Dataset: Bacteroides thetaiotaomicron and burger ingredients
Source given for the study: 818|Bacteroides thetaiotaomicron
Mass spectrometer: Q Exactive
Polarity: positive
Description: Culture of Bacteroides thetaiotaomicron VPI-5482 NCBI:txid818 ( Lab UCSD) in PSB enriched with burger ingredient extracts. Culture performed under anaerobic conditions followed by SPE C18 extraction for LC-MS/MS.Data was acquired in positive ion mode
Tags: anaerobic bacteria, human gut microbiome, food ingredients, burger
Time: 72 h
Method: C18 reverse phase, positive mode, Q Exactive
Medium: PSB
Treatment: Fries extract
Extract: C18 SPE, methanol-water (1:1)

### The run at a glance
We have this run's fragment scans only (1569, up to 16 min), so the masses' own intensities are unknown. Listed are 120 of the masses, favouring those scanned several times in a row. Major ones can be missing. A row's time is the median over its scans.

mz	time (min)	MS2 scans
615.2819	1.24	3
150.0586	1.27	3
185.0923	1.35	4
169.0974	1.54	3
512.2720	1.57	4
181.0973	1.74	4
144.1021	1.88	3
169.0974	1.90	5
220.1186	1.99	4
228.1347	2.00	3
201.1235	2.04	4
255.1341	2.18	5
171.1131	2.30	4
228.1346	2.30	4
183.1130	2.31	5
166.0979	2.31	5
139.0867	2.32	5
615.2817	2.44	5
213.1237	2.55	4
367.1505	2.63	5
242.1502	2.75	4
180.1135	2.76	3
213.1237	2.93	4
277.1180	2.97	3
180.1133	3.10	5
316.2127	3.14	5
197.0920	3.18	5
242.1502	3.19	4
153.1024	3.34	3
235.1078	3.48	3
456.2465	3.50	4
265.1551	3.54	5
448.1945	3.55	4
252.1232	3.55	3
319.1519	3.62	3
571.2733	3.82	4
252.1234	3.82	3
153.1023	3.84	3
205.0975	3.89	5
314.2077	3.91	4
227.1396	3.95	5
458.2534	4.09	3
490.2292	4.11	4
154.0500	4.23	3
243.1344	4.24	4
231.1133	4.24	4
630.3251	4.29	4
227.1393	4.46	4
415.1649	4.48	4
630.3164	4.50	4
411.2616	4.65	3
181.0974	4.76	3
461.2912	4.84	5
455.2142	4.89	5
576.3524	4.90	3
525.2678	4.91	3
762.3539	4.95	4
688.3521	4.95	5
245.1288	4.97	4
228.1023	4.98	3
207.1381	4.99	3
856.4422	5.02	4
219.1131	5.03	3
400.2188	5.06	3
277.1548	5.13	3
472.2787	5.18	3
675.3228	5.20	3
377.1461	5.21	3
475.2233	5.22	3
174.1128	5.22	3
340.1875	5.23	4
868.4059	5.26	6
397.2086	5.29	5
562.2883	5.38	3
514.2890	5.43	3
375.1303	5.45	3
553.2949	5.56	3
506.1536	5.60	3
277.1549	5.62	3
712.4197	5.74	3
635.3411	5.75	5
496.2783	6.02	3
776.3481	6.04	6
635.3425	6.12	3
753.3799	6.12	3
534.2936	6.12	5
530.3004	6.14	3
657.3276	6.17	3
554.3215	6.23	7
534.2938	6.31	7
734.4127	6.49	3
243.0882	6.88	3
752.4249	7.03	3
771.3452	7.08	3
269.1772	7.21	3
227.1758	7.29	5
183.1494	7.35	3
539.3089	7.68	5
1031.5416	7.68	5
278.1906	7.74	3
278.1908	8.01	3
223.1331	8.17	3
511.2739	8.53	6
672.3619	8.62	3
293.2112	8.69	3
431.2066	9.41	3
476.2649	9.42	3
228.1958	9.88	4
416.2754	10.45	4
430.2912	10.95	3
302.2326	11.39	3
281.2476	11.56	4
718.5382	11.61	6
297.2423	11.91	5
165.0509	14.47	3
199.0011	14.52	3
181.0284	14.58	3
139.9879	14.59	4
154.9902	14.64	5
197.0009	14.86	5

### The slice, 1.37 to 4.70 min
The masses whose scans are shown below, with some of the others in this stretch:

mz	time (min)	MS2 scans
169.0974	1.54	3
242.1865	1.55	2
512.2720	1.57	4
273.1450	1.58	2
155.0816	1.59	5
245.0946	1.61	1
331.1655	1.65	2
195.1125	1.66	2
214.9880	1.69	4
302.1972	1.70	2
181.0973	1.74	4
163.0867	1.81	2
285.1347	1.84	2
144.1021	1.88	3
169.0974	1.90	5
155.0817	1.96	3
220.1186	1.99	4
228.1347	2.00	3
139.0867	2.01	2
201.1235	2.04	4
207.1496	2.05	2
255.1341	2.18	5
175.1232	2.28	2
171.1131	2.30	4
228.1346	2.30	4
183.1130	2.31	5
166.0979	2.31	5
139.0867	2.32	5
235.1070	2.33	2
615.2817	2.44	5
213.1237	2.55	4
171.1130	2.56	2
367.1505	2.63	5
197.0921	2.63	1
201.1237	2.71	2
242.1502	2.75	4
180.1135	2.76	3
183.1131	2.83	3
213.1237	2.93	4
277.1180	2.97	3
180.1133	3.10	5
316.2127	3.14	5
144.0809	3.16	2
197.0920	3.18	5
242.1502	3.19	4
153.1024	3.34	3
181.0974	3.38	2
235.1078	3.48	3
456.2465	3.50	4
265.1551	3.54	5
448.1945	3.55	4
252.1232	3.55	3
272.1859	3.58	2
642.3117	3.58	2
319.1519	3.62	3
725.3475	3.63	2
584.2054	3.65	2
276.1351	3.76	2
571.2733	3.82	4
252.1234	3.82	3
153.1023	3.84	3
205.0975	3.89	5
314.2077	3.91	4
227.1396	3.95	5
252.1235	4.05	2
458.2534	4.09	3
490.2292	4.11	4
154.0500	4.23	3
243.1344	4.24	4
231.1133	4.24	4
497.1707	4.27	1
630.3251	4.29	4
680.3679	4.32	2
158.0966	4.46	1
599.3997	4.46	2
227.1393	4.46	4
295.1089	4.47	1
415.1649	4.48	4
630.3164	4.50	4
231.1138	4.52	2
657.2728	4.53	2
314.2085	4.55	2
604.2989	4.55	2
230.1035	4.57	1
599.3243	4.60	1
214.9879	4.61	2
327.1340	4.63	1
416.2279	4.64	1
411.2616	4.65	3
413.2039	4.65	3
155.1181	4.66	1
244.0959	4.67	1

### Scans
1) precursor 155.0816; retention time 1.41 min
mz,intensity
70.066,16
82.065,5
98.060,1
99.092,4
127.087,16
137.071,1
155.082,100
[M+H]+ of C7H10N2O2; probably Cyclo-prolylglycine, O=C1NCC(=O)N2CCCC12 or a near isomer. Class: Carboxylic acids and derivatives.
Peak formulas, by exact mass:
  m/z 70.066 C4H8N+
  m/z 82.065 C5H8N+
  m/z 98.060 C5H8NO+
  m/z 99.092 C5H11N2+
  m/z 127.087 C6H11N2O+
  m/z 137.071 C7H9N2O+
  m/z 155.082 C7H11N2O2+ precursor

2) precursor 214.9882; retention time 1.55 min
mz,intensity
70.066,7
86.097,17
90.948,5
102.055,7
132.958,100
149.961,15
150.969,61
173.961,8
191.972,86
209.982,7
Reads as inorganic or metal-containing ion.

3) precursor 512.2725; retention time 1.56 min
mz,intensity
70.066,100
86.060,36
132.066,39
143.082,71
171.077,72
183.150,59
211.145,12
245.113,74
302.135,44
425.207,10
Ion formula probably C23H38N5O8+.
Peak formulas, by exact mass:
  m/z 70.066 C4H8N+
  m/z 86.060 C4H8NO+
  m/z 132.066 C5H10NO3+
  m/z 143.082 C6H11N2O2+
  m/z 171.077 C7H11N2O3+
  m/z 183.150 C10H19N2O+
  m/z 211.145 C11H19N2O2+
  m/z 245.113 C10H17N2O5+
  m/z 302.135 C12H20N3O6+

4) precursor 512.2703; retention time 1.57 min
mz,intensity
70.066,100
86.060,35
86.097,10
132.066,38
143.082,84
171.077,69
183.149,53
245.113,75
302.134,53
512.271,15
Ion formula probably C23H38N5O8+.
Peak formulas, by exact mass:
  m/z 70.066 C4H8N+
  m/z 86.060 C4H8NO+
  m/z 86.097 C5H12N+
  m/z 132.066 C5H10NO3+
  m/z 143.082 C6H11N2O2+
  m/z 171.077 C7H11N2O3+
  m/z 183.149 C10H19N2O+
  m/z 245.113 C10H17N2O5+
  m/z 302.134 C12H20N3O6+
  m/z 512.271 C23H38N5O8+ precursor

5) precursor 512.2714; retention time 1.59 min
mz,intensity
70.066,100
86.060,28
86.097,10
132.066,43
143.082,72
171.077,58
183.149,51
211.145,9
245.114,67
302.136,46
Ion formula probably C23H38N5O8+.
Peak formulas, by exact mass:
  m/z 70.066 C4H8N+
  m/z 86.060 C4H8NO+
  m/z 86.097 C5H12N+
  m/z 132.066 C5H10NO3+
  m/z 143.082 C6H11N2O2+
  m/z 171.077 C7H11N2O3+
  m/z 183.149 C10H19N2O+
  m/z 211.145 C11H19N2O2+
  m/z 245.114 C10H17N2O5+
  m/z 302.136 C12H20N3O6+

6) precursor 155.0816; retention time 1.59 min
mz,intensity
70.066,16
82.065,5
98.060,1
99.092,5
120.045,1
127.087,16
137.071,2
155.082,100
[M+H]+ of C7H10N2O2; probably Cyclo-prolylglycine, O=C1NCC(=O)N2CCCC12 or a near isomer.
Peak formulas, by exact mass:
  m/z 70.066 C4H8N+
  m/z 82.065 C5H8N+
  m/z 98.060 C5H8NO+
  m/z 99.092 C5H11N2+
  m/z 120.045 C7H6NO+
  m/z 127.087 C6H11N2O+
  m/z 137.071 C7H9N2O+
  m/z 155.082 C7H11N2O2+ precursor

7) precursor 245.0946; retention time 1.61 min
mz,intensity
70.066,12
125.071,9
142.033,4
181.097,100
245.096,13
Tentatively Cyclo(L-Pro-OMet), C[S+]([O-])CCC1NC(=O)C2CCCN2C1=O or a related isomer (C10H16N2O3S, [M+H]+).
Peak formulas, by exact mass:
  m/z 70.066 C4H8N+
  m/z 125.071 C6H9N2O+
  m/z 142.033 C6H8NOS+
  m/z 181.097 C9H13N2O2+
  m/z 245.096 C10H17N2O3S+ precursor

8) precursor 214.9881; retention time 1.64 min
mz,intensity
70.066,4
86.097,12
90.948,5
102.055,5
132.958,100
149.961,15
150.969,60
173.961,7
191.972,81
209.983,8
Reads as inorganic or metal-containing ion.

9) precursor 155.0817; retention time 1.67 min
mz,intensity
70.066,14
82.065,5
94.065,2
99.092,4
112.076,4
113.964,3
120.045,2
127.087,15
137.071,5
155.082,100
[M+H]+ of C7H10N2O2; probably Cyclo-prolylglycine, O=C1NCC(=O)N2CCCC12 or a near isomer.
Peak formulas, by exact mass:
  m/z 70.066 C4H8N+
  m/z 82.065 C5H8N+
  m/z 94.065 C6H8N+
  m/z 99.092 C5H11N2+
  m/z 112.076 C6H10NO+
  m/z 120.045 C7H6NO+
  m/z 127.087 C6H11N2O+
  m/z 137.071 C7H9N2O+
  m/z 155.082 C7H11N2O2+ precursor

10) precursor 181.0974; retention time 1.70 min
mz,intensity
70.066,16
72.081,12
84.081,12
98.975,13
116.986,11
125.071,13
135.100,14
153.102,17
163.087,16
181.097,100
Ion formula C9H13N2O2+; adduct and structure open. This scan alone may not settle the call.
Peak formulas, by exact mass:
  m/z 70.066 C4H8N+
  m/z 72.081 C4H10N+
  m/z 84.081 C5H10N+
  m/z 125.071 C6H9N2O+
  m/z 153.102 C8H13N2O+
  m/z 163.087 C9H11N2O+
  m/z 181.097 C9H13N2O2+ precursor

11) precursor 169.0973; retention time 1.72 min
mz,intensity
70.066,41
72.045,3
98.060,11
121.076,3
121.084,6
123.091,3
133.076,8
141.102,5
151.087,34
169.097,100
Tentatively Cyclo(-Ala-Pro), CC1N=C(O)C2CCCN2C1=O (C8H12N2O2, [M+H]+).
Peak formulas, by exact mass:
  m/z 70.066 C4H8N+
  m/z 72.045 C3H6NO+
  m/z 98.060 C5H8NO+
  m/z 121.076 C7H9N2+
  m/z 123.091 C7H11N2+
  m/z 133.076 C8H9N2+
  m/z 141.102 C7H13N2O+
  m/z 151.087 C8H11N2O+
  m/z 169.097 C8H13N2O2+ precursor
Structure candidates for C8H12N2O2 [M+H]+, most likely first:
  54% Cyclo(-Ala-Pro), CC1N=C(O)C2CCCN2C1=O
  3% N-ethenyl-N-[2-[ethenyl(formyl)amino]ethyl]formamide, C=CN(C=O)CCN(C=C)C=O
  3% 3-[2-[[(Z)-3-oxoprop-1-enyl]amino]ethylamino]prop-2-enal, O=CC=CNCCNC=CC=O
  40% not listed

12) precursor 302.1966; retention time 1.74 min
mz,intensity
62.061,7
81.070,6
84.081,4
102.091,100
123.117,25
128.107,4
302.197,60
Tentatively CC1(C)CC(OC(=O)CCC(=O)O)CC(C)(C)N1CCO (C15H27NO5, [M+H]+).
Peak formulas, by exact mass:
  m/z 62.061 C2H8NO+
  m/z 81.070 C6H9+
  m/z 84.081 C5H10N+
  m/z 102.091 C5H12NO+
  m/z 123.117 C9H15+
  m/z 128.107 C7H14NO+
  m/z 302.197 C15H28NO5+ precursor
Structure candidates for C15H27NO5 [M+H]+, most likely first:
  51% CC1(C)CC(OC(=O)CCC(=O)O)CC(C)(C)N1CCO
  5% CC1(C)CC(O)CC(C)(C)N1CCOC(=O)CCC(=O)O
  4% CCON1C(C)(C)CC(OC(=O)CCC(=O)O)CC1(C)C
  3% CC(O)N1C(C)(C)CC(OC(=O)CCC(=O)O)CC1(C)C
  37% not listed

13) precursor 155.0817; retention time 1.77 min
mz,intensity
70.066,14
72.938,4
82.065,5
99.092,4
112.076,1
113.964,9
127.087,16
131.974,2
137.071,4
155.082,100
Tentatively Cyclo-prolylglycine, O=C1NCC(=O)N2CCCC12 or a related isomer (C7H10N2O2, [M+H]+). Class: Carboxylic acids and derivatives.
Peak formulas, by exact mass:
  m/z 70.066 C4H8N+
  m/z 82.065 C5H8N+
  m/z 99.092 C5H11N2+
  m/z 112.076 C6H10NO+
  m/z 127.087 C6H11N2O+
  m/z 137.071 C7H9N2O+
  m/z 155.082 C7H11N2O2+ precursor

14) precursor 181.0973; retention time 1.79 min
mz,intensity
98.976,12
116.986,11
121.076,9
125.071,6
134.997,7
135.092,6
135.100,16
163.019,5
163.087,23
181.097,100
Ion formula probably C9H13N2O2+.
Peak formulas, by exact mass:
  m/z 121.076 C7H9N2+
  m/z 125.071 C6H9N2O+
  m/z 135.092 C8H11N2+
  m/z 163.087 C9H11N2O+
  m/z 181.097 C9H13N2O2+ precursor

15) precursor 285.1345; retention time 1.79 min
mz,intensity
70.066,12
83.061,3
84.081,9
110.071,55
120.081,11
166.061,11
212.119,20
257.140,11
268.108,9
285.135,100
Tentatively CYCLO(-HIS-PHE), O=C1NC(Cc2cnc[nH]2)C(=O)NC1Cc1ccccc1 or a related isomer (C15H16N4O2, [M+H]+). Class: Carboxylic acids and derivatives.
Peak formulas, by exact mass:
  m/z 70.066 C4H8N+
  m/z 83.061 C4H7N2+
  m/z 84.081 C5H10N+
  m/z 110.071 C5H8N3+
  m/z 120.081 C8H10N+
  m/z 166.061 C7H8N3O2+
  m/z 212.119 C13H14N3+
  m/z 257.140 C14H17N4O+
  m/z 268.108 C15H14N3O2+
  m/z 285.135 C15H17N4O2+ precursor
Structure candidates, most likely first:
  38% CYCLO(-HIS-PHE), O=C1NC(Cc2cnc[nH]2)C(=O)NC1Cc1ccccc1 as [M+H]+
  5% Phe-his, NC(Cc1ccccc1)C(=O)NC(Cc1cnc[nH]1)C(=O)O as [M+H-H2O]+
  57% not listed

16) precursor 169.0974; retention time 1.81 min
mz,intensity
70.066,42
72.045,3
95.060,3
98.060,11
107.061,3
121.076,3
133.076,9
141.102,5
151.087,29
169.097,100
Tentatively Cyclo(-Ala-Pro), CC1N=C(O)C2CCCN2C1=O (C8H12N2O2, [M+H]+).
Peak formulas, by exact mass:
  m/z 70.066 C4H8N+
  m/z 72.045 C3H6NO+
  m/z 95.060 C5H7N2+
  m/z 98.060 C5H8NO+
  m/z 107.061 C6H7N2+
  m/z 121.076 C7H9N2+
  m/z 133.076 C8H9N2+
  m/z 141.102 C7H13N2O+
  m/z 151.087 C8H11N2O+
  m/z 169.097 C8H13N2O2+ precursor
Structure candidates for C8H12N2O2 [M+H]+, most likely first:
  67% Cyclo(-Ala-Pro), CC1N=C(O)C2CCCN2C1=O
  4% N-prop-2-enoylpyrrolidine-2-carboxamide, C=CC(=O)NC(=O)C1CCCN1
  29% not listed

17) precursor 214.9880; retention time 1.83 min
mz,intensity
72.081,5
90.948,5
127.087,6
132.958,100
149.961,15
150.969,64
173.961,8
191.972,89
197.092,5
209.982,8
Reads as inorganic or metal-containing ion.

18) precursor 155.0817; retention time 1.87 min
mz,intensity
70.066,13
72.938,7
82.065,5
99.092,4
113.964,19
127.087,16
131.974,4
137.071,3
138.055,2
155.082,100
Ion formula C7H11N2O2+; adduct and structure open. Class: Carboxylic acids and derivatives.
Peak formulas, by exact mass:
  m/z 70.066 C4H8N+
  m/z 82.065 C5H8N+
  m/z 99.092 C5H11N2+
  m/z 127.087 C6H11N2O+
  m/z 137.071 C7H9N2O+
  m/z 138.055 C7H8NO2+
  m/z 155.082 C7H11N2O2+ precursor

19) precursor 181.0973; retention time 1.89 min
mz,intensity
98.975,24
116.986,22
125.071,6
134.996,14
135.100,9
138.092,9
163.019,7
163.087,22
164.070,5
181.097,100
Ion formula probably C9H13N2O2+.

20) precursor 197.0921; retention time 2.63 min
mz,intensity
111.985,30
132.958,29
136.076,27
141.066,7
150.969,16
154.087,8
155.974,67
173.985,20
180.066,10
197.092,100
Ion formula probably C9H13N2O3+. The call may need more than this one scan. Some main peaks are unassigned, so the spectrum may be mixed.

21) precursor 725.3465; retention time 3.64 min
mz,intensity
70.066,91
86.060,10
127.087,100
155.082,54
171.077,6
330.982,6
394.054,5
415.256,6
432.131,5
Small ions: 155.082 C7H11N2O2+, 127.087 C6H11N2O+, 86.060 C4H8NO+, 70.066 C4H8N+. Possible markers: 70.066 (proline immonium). No formula scored well. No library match.

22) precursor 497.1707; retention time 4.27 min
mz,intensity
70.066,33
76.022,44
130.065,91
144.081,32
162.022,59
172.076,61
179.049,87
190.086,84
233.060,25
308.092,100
Ion C21H29N4O8S+, likely [M+H]+ of C21H28N4O8S; structure open.
Peak formulas, by exact mass:
  m/z 70.066 C4H8N+
  m/z 76.022 C2H6NS+
  m/z 130.065 C9H8N+
  m/z 144.081 C10H10N+
  m/z 162.022 C5H8NO3S+
  m/z 172.076 C11H10NO+
  m/z 190.086 C11H12NO2+
Structure candidates for C21H28N4O8S [M+H]+, most likely first:
  21% NC(CCC(=O)NC(CSC(c1c[nH]c2ccccc12)C(O)CO)C(=O)NCC(=O)O)C(=O)O (in silico)
  79% not listed

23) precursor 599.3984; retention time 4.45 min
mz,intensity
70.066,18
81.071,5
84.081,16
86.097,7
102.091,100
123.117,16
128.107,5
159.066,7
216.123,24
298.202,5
Small ions: 123.117 C9H15+, 102.091 C5H12NO+, 86.097 C5H12N+, 84.081 C5H10N+, 81.071 C6H9+, 70.066 C4H8N+. Possible markers: 84.081 (lysine or pipecolate immonium), 70.066 (proline immonium). No formula scored well. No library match.

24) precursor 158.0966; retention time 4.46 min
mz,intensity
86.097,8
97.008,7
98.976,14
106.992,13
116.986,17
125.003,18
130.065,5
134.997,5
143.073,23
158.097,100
Ion formula C11H12N+; adduct and structure open. May be an in-source fragment.

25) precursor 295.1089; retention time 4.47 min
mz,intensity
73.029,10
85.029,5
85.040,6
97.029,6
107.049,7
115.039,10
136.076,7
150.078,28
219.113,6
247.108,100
Small ions: 150.078 C6H8N5+, 136.076 C8H10NO+, 115.039 C5H7O3+, 107.049 C7H7O+, 97.029 C5H5O2+, 85.040 C3H5N2O+, 85.029 C4H5O2+, 73.029 C3H5O2+. Formula candidates: C17H15N2O3+ 0.12. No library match.

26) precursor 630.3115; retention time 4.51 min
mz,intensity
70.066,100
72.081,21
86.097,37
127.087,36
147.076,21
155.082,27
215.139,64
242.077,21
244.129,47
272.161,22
Ion formula probably C26H44N7O11+. The call may need more than this one scan.
Peak formulas, by exact mass:
  m/z 70.066 C4H8N+
  m/z 72.081 C4H10N+
  m/z 86.097 C5H12N+
  m/z 127.087 C6H11N2O+
  m/z 147.076 C5H11N2O3+
  m/z 155.082 C7H11N2O2+
  m/z 215.139 C10H19N2O3+
  m/z 242.077 C9H12N3O5+
  m/z 244.129 C10H18N3O4+
  m/z 272.161 C12H22N3O4+

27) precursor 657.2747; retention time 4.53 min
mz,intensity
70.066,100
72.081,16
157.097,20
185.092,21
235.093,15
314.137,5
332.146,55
Ion formula probably C27H41N6O13+.
Peak formulas, by exact mass:
  m/z 70.066 C4H8N+
  m/z 72.081 C4H10N+
  m/z 157.097 C7H13N2O2+
  m/z 185.092 C8H13N2O3+
  m/z 235.093 C8H15N2O6+
  m/z 332.146 C13H22N3O7+

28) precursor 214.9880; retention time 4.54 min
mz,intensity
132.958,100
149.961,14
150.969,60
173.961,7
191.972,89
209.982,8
Reads as inorganic or metal-containing ion.

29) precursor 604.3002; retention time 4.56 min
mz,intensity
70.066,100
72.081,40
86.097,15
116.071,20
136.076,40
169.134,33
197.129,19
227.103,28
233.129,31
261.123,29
Tentatively beta-casochemotide-1, CC(C)C(NC(=O)C1CCCN1C(=O)C(N)Cc1ccc(O)cc1)C(=O)NC(CCC(=O)O)C(=O)N1CCCC1C(=O)O or a related isomer (C29H41N5O9, [M+H]+).
Peak formulas, by exact mass:
  m/z 70.066 C4H8N+
  m/z 72.081 C4H10N+
  m/z 86.097 C5H12N+
  m/z 116.071 C5H10NO2+
  m/z 136.076 C8H10NO+
  m/z 169.134 C9H17N2O+
  m/z 197.129 C10H17N2O2+
  m/z 227.103 C10H15N2O4+
  m/z 233.129 C13H17N2O2+
  m/z 261.123 C14H17N2O3+
Structure candidates for C29H41N5O9 [M+H]+, most likely first:
  49% beta-casochemotide-1, CC(C)C(NC(=O)C1CCCN1C(=O)C(N)Cc1ccc(O)cc1)C(=O)NC(CCC(=O)O)C(=O)N1CCCC1C(=O)O
  51% not listed

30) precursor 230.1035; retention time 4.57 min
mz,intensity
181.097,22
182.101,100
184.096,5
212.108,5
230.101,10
Ion formula probably C10H17N2O2S+. The selected precursor is its M+1 isotope peak.

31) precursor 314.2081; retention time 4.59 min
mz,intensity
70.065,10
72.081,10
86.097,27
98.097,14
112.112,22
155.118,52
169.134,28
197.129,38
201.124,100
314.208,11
Ion C15H28N3O4+, likely [M+H]+ of C15H27N3O4; structure open.
Peak formulas, by exact mass:
  m/z 70.065 C4H8N+
  m/z 72.081 C4H10N+
  m/z 86.097 C5H12N+
  m/z 98.097 C6H12N+
  m/z 112.112 C7H14N+
  m/z 155.118 C8H15N2O+
  m/z 169.134 C9H17N2O+
  m/z 197.129 C10H17N2O2+
  m/z 201.124 C9H17N2O3+
  m/z 314.208 C15H28N3O4+ precursor

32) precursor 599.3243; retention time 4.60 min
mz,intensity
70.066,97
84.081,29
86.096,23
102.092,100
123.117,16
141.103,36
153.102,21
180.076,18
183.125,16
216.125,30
Small ions: 141.103 C7H13N2O+, 123.117 C9H15+, 102.092 C5H12NO+, 86.096 C5H12N+, 84.081 C5H10N+, 70.066 C4H8N+. Possible markers: 86.096 (leucine or isoleucine immonium), 84.081 (lysine or pipecolate immonium), 70.066 (proline immonium). Formula candidates: C23H47N6O12+ 0.09. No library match.

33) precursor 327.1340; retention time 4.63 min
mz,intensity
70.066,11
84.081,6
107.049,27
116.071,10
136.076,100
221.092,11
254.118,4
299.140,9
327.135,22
[M+H]+ of C18H18N2O4; probably O=C1NC(Cc2ccc(O)cc2)C(=O)NC1Cc1ccc(O)cc1 or a near isomer. Class: Carboxylic acids and derivatives.
Peak formulas, by exact mass:
  m/z 70.066 C4H8N+
  m/z 84.081 C5H10N+
  m/z 107.049 C7H7O+
  m/z 116.071 C5H10NO2+
  m/z 136.076 C8H10NO+
  m/z 221.092 C11H13N2O3+
  m/z 254.118 C16H16NO2+
  m/z 299.140 C17H19N2O3+
  m/z 327.135 C18H19N2O4+ precursor

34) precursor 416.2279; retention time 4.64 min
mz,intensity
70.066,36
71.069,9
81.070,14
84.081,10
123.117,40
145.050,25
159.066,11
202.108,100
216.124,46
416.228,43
Ion formula probably C20H34NO8+.
Peak formulas, by exact mass:
  m/z 70.066 C4H8N+
  m/z 81.070 C6H9+
  m/z 84.081 C5H10N+
  m/z 123.117 C9H15+
  m/z 145.050 C6H9O4+
  m/z 159.066 C7H11O4+
  m/z 202.108 C9H16NO4+
  m/z 216.124 C10H18NO4+
  m/z 416.228 C20H34NO8+ precursor

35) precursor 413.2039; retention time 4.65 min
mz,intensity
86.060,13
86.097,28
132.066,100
Ion C18H29N4O7+, likely [M+H]+ of C18H28N4O7; structure open.
Peak formulas, by exact mass:
  m/z 86.060 C4H8NO+
  m/z 86.097 C5H12N+
  m/z 132.066 C5H10NO3+

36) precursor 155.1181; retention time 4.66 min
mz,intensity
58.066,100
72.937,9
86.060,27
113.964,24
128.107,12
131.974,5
Ion C8H15N2O+, likely [M+H]+ of C8H14N2O; structure open.
Peak formulas, by exact mass:
  m/z 58.066 C3H8N+
  m/z 86.060 C4H8NO+
  m/z 128.107 C7H14NO+
Structure candidates for C8H14N2O [M+H]+, most likely first:
  9% N-(2-cyanopropan-2-yl)-2-methylpropanamide, CC(C)C(=O)NC(C)(C)C#N
  7% N-(1-cyanopropyl)butanamide, CCCC(=O)NC(C#N)CC
  6% N-(1-cyanopropyl)-2-methylpropanamide, CCC(C#N)NC(=O)C(C)C
  78% not listed

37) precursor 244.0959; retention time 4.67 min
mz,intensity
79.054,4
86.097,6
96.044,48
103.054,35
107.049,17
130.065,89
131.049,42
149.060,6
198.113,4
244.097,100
Ion formula probably C14H14NO3+.
Peak formulas, by exact mass:
  m/z 79.054 C6H7+
  m/z 96.044 C5H6NO+
  m/z 103.054 C8H7+
  m/z 107.049 C7H7O+
  m/z 130.065 C9H8N+
  m/z 131.049 C9H7O+
  m/z 149.060 C9H9O2+
  m/z 244.097 C14H14NO3+ precursor

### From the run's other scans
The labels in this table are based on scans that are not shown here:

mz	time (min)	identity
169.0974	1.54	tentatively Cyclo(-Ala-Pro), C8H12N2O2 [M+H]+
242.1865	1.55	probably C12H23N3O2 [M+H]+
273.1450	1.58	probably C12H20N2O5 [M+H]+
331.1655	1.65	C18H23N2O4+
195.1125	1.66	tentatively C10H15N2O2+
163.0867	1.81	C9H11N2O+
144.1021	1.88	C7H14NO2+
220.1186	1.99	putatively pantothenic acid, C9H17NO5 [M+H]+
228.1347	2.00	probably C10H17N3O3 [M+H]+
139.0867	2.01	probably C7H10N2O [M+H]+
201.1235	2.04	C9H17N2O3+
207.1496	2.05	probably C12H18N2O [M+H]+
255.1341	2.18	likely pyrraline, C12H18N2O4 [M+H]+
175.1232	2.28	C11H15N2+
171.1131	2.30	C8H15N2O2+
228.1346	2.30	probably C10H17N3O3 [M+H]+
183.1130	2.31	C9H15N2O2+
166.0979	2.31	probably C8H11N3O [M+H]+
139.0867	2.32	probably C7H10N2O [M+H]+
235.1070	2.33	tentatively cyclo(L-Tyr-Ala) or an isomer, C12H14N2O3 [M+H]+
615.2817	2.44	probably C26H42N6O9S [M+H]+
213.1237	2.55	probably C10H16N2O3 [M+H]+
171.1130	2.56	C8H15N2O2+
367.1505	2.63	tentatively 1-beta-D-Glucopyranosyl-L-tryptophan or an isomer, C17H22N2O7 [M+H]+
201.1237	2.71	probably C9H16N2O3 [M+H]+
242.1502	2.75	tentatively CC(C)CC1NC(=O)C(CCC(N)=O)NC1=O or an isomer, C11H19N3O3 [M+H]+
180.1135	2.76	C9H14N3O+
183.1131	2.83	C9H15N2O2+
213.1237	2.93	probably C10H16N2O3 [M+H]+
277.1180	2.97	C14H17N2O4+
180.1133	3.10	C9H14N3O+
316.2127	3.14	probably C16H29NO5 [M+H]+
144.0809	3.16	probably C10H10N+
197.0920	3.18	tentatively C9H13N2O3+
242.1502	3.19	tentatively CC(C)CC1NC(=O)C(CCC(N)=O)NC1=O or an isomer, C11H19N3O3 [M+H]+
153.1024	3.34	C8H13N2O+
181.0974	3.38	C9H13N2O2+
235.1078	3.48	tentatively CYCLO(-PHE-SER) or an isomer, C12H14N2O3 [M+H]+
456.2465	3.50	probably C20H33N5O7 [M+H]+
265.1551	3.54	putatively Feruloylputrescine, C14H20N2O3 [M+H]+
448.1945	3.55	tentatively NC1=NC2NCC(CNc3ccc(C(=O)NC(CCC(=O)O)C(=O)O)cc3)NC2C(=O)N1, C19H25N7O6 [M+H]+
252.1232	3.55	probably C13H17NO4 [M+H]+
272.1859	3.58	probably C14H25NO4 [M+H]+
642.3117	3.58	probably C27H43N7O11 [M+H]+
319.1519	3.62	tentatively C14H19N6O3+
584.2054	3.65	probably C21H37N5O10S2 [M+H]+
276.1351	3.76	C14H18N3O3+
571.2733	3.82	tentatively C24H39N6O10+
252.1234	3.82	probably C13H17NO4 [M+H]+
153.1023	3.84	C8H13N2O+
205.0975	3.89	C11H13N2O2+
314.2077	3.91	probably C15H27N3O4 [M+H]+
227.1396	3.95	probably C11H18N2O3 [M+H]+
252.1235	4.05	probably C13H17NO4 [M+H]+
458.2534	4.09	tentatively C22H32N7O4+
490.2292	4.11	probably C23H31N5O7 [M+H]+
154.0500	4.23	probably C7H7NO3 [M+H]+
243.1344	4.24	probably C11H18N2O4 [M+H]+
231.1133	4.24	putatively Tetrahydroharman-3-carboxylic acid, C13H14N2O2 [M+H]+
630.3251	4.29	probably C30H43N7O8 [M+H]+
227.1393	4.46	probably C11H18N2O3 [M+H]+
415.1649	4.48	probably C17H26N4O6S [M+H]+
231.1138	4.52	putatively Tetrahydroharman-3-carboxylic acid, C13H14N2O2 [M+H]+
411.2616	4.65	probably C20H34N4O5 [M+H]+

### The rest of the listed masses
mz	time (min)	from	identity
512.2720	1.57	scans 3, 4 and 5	tentatively C23H38N5O8+
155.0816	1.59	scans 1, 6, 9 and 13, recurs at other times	likely Cyclo-prolylglycine or an isomer, C7H10N2O2 [M+H]+ (perhaps background, or a peak's tail)
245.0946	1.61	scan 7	tentatively Cyclo(L-Pro-OMet) or an isomer, C10H16N2O3S [M+H]+
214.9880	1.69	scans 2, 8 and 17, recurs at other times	probably an inorganic or metal-containing ion (perhaps background, or a peak's tail)
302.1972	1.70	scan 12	tentatively CC1(C)CC(OC(=O)CCC(=O)O)CC(C)(C)N1CCO, C15H27NO5 [M+H]+, usually a lab contaminant
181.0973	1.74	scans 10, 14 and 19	probably C9H13N2O2+
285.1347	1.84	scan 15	tentatively CYCLO(-HIS-PHE) or an isomer, C15H16N4O2 [M+H]+
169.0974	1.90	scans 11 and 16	tentatively Cyclo(-Ala-Pro), C8H12N2O2 [M+H]+
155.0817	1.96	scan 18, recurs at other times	C7H11N2O2+ (perhaps background, or a peak's tail)
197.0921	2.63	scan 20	tentatively C9H13N2O3+ (the spectrum may be mixed)
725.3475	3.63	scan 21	unknown
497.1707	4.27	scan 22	probably C21H28N4O8S [M+H]+
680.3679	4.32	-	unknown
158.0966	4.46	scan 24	probably C11H12N+
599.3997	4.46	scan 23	unknown
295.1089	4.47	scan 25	unknown
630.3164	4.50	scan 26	tentatively C26H44N7O11+
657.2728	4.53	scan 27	tentatively C27H41N6O13+
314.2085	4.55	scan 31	probably C15H27N3O4 [M+H]+
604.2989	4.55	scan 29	tentatively beta-casochemotide-1 or an isomer, C29H41N5O9 [M+H]+
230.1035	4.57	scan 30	perhaps an isotope peak of C10H17N2O2S+
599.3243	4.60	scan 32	unknown
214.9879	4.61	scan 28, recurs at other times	probably an inorganic or metal-containing ion (perhaps background, or a peak's tail)
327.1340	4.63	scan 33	likely O=C1NC(Cc2ccc(O)cc2)C(=O)NC1Cc1ccc(O)cc1 or an isomer, C18H18N2O4 [M+H]+
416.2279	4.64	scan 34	tentatively C20H34NO8+
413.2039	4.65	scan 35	probably C18H28N4O7 [M+H]+
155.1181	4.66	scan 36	probably C8H14N2O [M+H]+
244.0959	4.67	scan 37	tentatively C14H14NO3+